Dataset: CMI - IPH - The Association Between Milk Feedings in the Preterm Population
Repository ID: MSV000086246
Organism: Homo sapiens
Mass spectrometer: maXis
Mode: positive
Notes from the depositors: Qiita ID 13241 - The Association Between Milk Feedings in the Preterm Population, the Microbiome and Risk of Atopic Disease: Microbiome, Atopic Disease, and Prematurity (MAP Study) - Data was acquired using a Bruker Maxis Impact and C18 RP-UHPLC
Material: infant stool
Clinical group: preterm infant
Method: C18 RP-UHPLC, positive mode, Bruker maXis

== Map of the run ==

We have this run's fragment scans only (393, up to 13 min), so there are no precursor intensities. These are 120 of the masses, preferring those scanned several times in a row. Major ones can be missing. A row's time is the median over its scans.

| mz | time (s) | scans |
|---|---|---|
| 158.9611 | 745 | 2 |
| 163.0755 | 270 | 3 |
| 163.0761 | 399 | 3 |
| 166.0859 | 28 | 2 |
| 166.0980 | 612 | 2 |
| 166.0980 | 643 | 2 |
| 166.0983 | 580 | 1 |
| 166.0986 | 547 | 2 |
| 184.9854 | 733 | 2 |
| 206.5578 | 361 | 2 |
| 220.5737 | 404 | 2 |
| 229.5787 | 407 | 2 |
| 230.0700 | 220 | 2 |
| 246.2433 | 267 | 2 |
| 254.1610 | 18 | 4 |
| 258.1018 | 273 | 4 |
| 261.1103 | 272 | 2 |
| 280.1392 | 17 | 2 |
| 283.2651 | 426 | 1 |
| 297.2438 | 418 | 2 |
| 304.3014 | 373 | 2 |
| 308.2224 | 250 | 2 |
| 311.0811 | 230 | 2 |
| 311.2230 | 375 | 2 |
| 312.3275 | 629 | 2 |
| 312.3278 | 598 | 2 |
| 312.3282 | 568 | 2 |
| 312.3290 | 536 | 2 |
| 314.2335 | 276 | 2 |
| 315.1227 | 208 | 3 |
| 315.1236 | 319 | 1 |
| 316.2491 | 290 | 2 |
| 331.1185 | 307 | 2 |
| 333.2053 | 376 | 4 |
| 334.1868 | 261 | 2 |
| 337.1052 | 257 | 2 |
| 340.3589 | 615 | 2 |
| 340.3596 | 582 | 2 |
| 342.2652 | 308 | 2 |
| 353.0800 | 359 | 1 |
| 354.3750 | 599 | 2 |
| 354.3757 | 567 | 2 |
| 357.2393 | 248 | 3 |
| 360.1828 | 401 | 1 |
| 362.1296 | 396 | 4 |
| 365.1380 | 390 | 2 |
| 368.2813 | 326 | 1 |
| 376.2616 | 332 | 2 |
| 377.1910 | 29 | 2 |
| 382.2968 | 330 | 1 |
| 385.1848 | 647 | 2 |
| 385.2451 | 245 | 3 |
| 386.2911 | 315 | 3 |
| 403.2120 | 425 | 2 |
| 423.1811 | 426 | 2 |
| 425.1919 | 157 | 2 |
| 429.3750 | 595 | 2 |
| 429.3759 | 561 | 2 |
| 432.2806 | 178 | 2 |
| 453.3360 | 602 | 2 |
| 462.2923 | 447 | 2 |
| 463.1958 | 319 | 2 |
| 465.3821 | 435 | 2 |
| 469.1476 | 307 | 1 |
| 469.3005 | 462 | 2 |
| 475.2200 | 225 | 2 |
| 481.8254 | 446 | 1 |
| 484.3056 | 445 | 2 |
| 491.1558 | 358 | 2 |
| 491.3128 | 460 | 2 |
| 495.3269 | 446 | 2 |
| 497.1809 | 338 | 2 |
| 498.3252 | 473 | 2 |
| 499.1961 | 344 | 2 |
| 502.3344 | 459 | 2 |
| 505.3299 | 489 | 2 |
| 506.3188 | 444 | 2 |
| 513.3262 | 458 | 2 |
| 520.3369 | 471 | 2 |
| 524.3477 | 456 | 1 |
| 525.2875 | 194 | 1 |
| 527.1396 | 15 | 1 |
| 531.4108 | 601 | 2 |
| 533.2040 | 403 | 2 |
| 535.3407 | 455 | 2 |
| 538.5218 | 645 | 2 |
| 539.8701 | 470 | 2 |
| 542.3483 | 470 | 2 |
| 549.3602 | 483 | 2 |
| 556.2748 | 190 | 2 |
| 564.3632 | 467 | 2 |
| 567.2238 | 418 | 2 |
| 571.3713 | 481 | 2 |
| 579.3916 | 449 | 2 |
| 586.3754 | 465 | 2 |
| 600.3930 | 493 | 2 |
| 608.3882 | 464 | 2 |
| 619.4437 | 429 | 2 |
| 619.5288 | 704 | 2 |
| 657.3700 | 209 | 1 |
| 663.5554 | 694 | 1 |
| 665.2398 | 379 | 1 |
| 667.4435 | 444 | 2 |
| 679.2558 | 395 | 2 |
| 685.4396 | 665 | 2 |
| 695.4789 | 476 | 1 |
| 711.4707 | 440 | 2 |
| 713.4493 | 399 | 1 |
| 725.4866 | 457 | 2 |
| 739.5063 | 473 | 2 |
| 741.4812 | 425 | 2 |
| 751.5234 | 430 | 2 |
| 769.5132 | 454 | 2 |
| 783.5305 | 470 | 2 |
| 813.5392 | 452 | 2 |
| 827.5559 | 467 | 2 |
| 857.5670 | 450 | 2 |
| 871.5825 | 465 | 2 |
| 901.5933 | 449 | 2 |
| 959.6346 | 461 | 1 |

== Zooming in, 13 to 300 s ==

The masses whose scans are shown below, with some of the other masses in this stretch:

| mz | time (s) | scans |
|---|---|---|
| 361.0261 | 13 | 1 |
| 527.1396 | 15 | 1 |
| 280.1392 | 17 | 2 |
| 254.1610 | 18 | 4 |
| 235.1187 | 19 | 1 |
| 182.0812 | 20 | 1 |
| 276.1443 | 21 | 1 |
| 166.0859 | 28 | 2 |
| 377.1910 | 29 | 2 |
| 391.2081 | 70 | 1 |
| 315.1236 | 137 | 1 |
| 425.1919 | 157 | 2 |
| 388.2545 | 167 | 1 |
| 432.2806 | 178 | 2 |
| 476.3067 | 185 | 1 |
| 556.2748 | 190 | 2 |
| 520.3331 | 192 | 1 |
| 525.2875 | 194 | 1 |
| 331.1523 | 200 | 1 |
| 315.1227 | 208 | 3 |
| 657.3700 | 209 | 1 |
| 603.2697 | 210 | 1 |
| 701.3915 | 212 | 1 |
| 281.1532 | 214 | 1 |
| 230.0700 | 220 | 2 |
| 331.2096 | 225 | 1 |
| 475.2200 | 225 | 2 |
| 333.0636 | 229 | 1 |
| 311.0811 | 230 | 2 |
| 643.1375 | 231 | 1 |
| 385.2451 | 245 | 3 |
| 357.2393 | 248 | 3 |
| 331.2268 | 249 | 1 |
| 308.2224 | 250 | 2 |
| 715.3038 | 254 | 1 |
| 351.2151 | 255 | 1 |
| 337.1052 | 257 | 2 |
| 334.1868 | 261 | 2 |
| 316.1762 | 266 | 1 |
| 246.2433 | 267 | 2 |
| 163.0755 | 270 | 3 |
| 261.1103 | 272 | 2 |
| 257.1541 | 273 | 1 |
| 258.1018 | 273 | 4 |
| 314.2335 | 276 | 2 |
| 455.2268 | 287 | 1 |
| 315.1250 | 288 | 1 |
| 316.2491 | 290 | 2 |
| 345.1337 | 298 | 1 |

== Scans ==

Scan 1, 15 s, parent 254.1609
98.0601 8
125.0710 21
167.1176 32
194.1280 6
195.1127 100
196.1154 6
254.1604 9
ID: [M+H]+ of C11H19N5O2; a weak lead is Verpacamide A, NC(N)=NCCCC1NC(=O)C2CCCN2C1=O or something close to it. Likely class: Carboxylic acids and derivatives.

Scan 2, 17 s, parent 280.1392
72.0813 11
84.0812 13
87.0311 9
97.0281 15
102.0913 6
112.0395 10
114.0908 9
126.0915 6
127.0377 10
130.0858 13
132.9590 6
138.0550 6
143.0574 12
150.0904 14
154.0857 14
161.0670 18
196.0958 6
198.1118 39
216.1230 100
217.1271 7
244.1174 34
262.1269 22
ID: Likely formula C11H21NO7 ([M+H]+, ion C11H22NO7+).
Candidates for C11H21NO7 [M+H]+, with the chance of each:
- 0.22 CC(C)C(NCC(=O)C(O)C(O)C(O)CO)C(=O)O
- 0.20 N-(1-Deoxy-1-fructosyl)valine, CC(C)C(NCC1(O)OC(CO)C(O)C1O)C(=O)O
- 0.19 N-(1-deoxy-fructopyranos-1-yl)-valine betaine, CC(C)C(NCC1(O)OCC(O)C(O)C1O)C(=O)O
- 0.08 CC(C)C(NC(C=O)C(O)C(O)C(O)CO)C(=O)O
- 0.31 other

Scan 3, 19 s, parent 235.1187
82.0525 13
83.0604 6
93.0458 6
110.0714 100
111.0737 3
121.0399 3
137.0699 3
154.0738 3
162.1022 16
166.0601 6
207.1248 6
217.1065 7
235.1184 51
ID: Neutral losses: H2O (water) to 217.1065. Characteristic ions: 110.0714 histidine immonium. Neutral formula C11H14N4O2 ([M+H]+); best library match Cyclo(his-pro), SMILES O=C1NC(Cc2cnc[nH]2)C(=O)N2CCCC12.

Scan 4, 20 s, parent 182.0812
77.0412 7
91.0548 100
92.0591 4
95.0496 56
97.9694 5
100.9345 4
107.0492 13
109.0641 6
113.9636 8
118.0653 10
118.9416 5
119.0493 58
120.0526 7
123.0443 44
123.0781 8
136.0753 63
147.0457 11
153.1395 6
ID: Assigned ions: 136.0753 C8H10NO+, 91.0548 C7H7+. Level 2: Tyrosine | C9H11NO3 | [M+H]+ | NC(Cc1ccc(O)cc1)C(=O)O

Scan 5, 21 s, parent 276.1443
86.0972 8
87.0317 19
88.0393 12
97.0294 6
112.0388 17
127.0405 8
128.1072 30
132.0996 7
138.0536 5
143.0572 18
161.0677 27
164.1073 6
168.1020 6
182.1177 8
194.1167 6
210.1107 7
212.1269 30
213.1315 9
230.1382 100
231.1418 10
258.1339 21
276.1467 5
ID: Appears at about the same time as scan 1, and the two masses fit one molecule, C11H19N5O2, as [M+H]+ there and [M+Na]+ here. Going by this scan only: Assigned ions: 258.1339 C12H20NO5+, 230.1382 C11H20NO4+, 212.1269 C11H18NO3+, 128.1072 C7H14NO+. The ion is C12H22NO6+. Likely class: Carboxylic acids and derivatives.

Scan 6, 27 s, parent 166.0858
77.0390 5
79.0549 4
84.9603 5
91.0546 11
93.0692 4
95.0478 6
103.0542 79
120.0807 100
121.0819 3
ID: [M+H]+ of Phenylalanine (C9H11NO2); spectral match. c1ccc(CC(N)C(=O)O)cc1

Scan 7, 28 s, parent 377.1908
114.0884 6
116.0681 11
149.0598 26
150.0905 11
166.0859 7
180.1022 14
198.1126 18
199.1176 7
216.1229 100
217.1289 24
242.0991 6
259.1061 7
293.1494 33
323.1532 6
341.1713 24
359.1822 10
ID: Likely formula C16H28N2O8 ([M+H]+, ion C16H29N2O8+).
Candidates for C16H28N2O8 [M+H]+, with the chance of each:
- 0.14 CC(C)C(NCC(=O)C(O)C(O)C(O)CO)C(=O)N1CCCC1C(=O)O (in silico)
- 0.86 other

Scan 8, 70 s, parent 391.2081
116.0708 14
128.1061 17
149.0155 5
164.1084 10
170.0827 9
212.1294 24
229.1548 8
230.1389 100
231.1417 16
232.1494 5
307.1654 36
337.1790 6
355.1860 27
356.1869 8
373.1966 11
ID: Likely formula C17H30N2O8 ([M+H]+, ion C17H31N2O8+).
Candidates for C17H30N2O8 [M+H]+, with the chance of each:
- 0.17 CC(C)CC(NCC(=O)C(O)C(O)C(O)CO)C(=O)N1CCCC1C(=O)O (in silico)
- 0.03 CCC(C)C(NCC(=O)C(O)C(O)C(O)CO)C(=O)N1CCCC1C(=O)O (in silico)
- 0.80 other

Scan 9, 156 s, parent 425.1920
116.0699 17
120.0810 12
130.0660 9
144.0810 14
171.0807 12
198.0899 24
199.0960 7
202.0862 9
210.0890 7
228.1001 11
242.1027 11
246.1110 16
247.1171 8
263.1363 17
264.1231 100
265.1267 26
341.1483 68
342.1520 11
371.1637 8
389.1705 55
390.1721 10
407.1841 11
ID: Likely formula C20H28N2O8 ([M+H]+, ion C20H29N2O8+).
Candidates for C20H28N2O8 [M+H]+, with the chance of each:
- 0.19 O=C(CNC(Cc1ccccc1)C(=O)N1CCCC1C(=O)O)C(O)C(O)C(O)CO (in silico)
- 0.04 O=C(O)C1CCCN1C(=O)C(Cc1ccccc1)NCC1(O)OC(CO)C(O)C1O (in silico)
- 0.77 other

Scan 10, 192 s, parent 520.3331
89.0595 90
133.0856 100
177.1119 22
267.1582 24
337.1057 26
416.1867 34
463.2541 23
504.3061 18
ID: [M+NH4]+ of C22H46O12: undecaethylene glycol, OCCOCCOCCOCCOCCOCCOCCOCCOCCOCCOCCO. Likely class: Organooxygen compounds.
Candidates for C22H46O12 [M+NH4]+, with the chance of each:
- 0.92 undecaethylene glycol, OCCOCCOCCOCCOCCOCCOCCOCCOCCOCCOCCO
- 0.08 other

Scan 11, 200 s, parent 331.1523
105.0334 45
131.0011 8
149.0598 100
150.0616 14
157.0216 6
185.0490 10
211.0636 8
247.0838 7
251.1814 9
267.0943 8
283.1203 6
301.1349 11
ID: Best ion formula, uncertain: C19H23O5+. Another ion of the same compound would help confirm this.

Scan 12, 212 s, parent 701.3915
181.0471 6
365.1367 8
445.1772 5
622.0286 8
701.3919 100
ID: [M+Na]+ of C30H62O16; best candidate, uncertain: HO-PEG15-OH, OCCOCCOCCOCCOCCOCCOCCOCCOCCOCCOCCOCCOCCOCCOCCO. Another ion of the same compound would help confirm this.

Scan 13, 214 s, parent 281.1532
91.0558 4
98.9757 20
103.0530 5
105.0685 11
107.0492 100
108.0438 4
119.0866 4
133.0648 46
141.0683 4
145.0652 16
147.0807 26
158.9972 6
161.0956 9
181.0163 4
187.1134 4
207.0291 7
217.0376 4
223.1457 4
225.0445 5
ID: The ion is C19H21O2+.
Candidates, with the chance of each:
- 0.07 4-[7-(4-hydroxyphenyl)hepta-1,6-dienyl]phenol, Oc1ccc(C=CCCCC=Cc2ccc(O)cc2)cc1 as [M+H]+
- 0.05 1,7-bis(4-hydroxyphenyl)-(6E)-6-hepten-3-ol, Oc1ccc(C=CCCC(O)CCc2ccc(O)cc2)cc1 as [M+H-H2O]+
- 0.88 other

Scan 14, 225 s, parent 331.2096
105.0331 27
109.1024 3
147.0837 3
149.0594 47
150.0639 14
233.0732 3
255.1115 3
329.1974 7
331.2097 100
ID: Fragments with one fitting formula: 109.1024 C8H13+. Formula candidates: C15H32NaO6+, score 0.08. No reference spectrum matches.

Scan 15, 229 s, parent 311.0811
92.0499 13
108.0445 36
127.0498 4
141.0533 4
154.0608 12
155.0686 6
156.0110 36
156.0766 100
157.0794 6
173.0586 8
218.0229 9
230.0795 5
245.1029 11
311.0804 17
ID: Fragment formulas: 156.0766 C6H10N3O2+, 156.0110 C6H6NO2S+, 108.0445 C6H6NO+. [M+H]+ of C12H14N4O4S, probably Sulfadimethoxine, COc1cc(NS(=O)(=O)c2ccc(N)cc2)nc(OC)n1.
Candidates for C12H14N4O4S [M+H]+, with the chance of each:
- 0.79 Sulfadimethoxine, COc1cc(NS(=O)(=O)c2ccc(N)cc2)nc(OC)n1
- 0.09 sulphamoprine, COc1cc(OC)nc(NS(=O)(=O)c2ccc(N)cc2)n1
- 0.05 Sulfadoxine, COc1ncnc(NS(=O)(=O)c2ccc(N)cc2)c1OC
- 0.07 other

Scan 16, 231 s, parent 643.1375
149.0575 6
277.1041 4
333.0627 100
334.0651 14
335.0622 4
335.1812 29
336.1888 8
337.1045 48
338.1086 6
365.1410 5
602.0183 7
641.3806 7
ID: Appears at about the same time as scan 15, and together they fit one molecule, C12H14N4O4S, as [M+H]+ there and [2M+Na]+ here. That would make the ion C24H28N8NaO8S2+.

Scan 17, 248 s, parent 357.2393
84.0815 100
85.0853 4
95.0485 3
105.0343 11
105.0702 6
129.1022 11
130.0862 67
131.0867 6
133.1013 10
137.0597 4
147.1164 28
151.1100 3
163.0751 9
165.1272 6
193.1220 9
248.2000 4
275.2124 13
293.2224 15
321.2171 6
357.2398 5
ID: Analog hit: FA 11:1 amide of lysine | [M+H]+ | delta +43.9898 | +CO2. Ion C18H33N2O5+, neutral C18H32N2O5. The link is tentative.

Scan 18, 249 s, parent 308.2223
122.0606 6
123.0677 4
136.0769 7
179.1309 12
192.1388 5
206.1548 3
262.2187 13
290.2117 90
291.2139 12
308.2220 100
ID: Likely formula C18H29NO3 ([M+H]+, ion C18H30NO3+).

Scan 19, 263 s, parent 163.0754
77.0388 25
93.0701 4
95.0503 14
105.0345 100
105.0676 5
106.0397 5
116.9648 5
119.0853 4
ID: The ion is C10H11O2+.

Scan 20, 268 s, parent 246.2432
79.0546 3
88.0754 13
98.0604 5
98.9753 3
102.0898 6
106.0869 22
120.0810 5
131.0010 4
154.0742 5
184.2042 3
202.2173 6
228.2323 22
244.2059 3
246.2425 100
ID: The ion is C14H32NO2+.

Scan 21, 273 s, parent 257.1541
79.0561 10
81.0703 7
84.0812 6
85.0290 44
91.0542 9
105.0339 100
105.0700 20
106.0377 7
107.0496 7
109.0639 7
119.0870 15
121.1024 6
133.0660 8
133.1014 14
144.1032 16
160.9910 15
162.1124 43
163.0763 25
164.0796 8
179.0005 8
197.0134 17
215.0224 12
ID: Peaks explained: 163.0763 C10H11O2+, 105.0700 C8H9+, 105.0339 C7H5O+, 85.0290 C4H5O2+. The ion is C17H21O2+.

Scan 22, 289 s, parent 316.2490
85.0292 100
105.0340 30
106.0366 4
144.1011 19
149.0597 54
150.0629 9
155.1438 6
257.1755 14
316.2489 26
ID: Lipid: CAR 10:0 (C17H33NO4, [M+H]+). Branching and the place of the chain on the backbone are not determined.

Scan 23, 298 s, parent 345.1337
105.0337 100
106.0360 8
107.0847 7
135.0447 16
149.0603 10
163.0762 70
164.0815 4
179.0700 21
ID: Formula only (level 4): C19H20O6, [M+H]+.

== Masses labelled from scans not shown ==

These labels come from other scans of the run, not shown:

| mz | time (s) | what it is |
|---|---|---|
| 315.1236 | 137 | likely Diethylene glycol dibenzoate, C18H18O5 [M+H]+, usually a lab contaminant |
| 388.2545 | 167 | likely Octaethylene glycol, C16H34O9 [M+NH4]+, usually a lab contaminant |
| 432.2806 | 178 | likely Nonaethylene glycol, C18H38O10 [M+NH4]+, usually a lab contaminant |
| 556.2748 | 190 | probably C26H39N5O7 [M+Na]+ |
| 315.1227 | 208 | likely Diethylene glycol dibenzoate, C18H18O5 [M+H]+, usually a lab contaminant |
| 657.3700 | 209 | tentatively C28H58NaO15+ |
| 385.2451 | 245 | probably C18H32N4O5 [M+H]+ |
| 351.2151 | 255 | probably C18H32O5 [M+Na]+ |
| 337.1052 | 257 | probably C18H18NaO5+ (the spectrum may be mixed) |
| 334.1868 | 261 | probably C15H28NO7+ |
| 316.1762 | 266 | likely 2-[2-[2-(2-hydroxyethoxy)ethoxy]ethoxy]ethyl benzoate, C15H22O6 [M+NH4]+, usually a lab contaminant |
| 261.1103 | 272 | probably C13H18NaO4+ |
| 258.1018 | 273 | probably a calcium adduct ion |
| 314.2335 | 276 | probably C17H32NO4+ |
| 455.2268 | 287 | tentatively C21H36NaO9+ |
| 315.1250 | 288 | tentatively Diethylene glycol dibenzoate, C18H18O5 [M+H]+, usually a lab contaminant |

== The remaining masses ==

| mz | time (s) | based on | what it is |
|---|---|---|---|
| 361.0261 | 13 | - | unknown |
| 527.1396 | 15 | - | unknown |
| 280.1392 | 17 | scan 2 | probably C11H21NO7 [M+H]+ |
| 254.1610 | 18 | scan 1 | tentatively Verpacamide A or an isomer, C11H19N5O2 [M+H]+ |
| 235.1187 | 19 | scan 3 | putatively Cyclo(his-pro), C11H14N4O2 [M+H]+ |
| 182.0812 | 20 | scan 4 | putatively Tyrosine, C9H11NO3 [M+H]+ |
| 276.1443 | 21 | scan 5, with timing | C12H22NO6+, though it may just be [M+Na]+ of the molecule that gives 254.1610 (tentatively Verpacamide A or an isomer) |
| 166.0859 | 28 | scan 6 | putatively Phenylalanine, C9H11NO2 [M+H]+ |
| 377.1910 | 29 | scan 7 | probably C16H28N2O8 [M+H]+ |
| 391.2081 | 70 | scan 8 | probably C17H30N2O8 [M+H]+ |
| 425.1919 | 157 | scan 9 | probably C20H28N2O8 [M+H]+ |
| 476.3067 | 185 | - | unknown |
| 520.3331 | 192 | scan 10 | undecaethylene glycol, C22H46O12 [M+NH4]+, usually a lab contaminant |
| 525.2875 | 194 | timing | probably [M+Na]+ of the molecule that gives 520.3331 (undecaethylene glycol), usually a lab contaminant |
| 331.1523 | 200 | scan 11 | tentatively C19H23O5+ |
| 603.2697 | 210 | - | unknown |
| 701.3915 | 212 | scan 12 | tentatively HO-PEG15-OH, C30H62O16 [M+Na]+, usually a lab contaminant |
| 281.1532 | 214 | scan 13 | C19H21O2+ |
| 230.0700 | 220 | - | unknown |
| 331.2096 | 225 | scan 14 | unknown |
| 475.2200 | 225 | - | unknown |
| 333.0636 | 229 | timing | probably [M+Na]+ of the molecule that gives 311.0811 (likely Sulfadimethoxine), often an added standard |
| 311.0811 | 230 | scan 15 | likely Sulfadimethoxine, C12H14N4O4S [M+H]+, often an added standard |
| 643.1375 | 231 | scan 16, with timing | probably [2M+Na]+ of the molecule that gives 311.0811 (likely Sulfadimethoxine), often an added standard |
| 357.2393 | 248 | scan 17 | probably C18H32N2O5 [M+H]+ |
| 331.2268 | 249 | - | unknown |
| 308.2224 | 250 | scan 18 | probably C18H29NO3 [M+H]+ |
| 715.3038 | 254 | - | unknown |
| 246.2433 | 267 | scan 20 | C14H32NO2+ |
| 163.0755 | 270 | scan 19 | C10H11O2+ |
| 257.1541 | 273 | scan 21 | C17H21O2+ |
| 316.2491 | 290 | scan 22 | CAR 10:0, C17H33NO4 [M+H]+ |
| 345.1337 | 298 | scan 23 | probably C19H20O6 [M+H]+ |

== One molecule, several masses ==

- At 192 s, 2 masses probably come from one molecule, undecaethylene glycol (C22H46O12), usually a lab contaminant: 520.3331 [M+NH4]+ and 525.2875 [M+Na]+.
- At 230 s, 3 masses probably come from one molecule, likely Sulfadimethoxine (C12H14N4O4S), often an added standard: 311.0811 [M+H]+, 333.0636 [M+Na]+ and 643.1375 [2M+Na]+.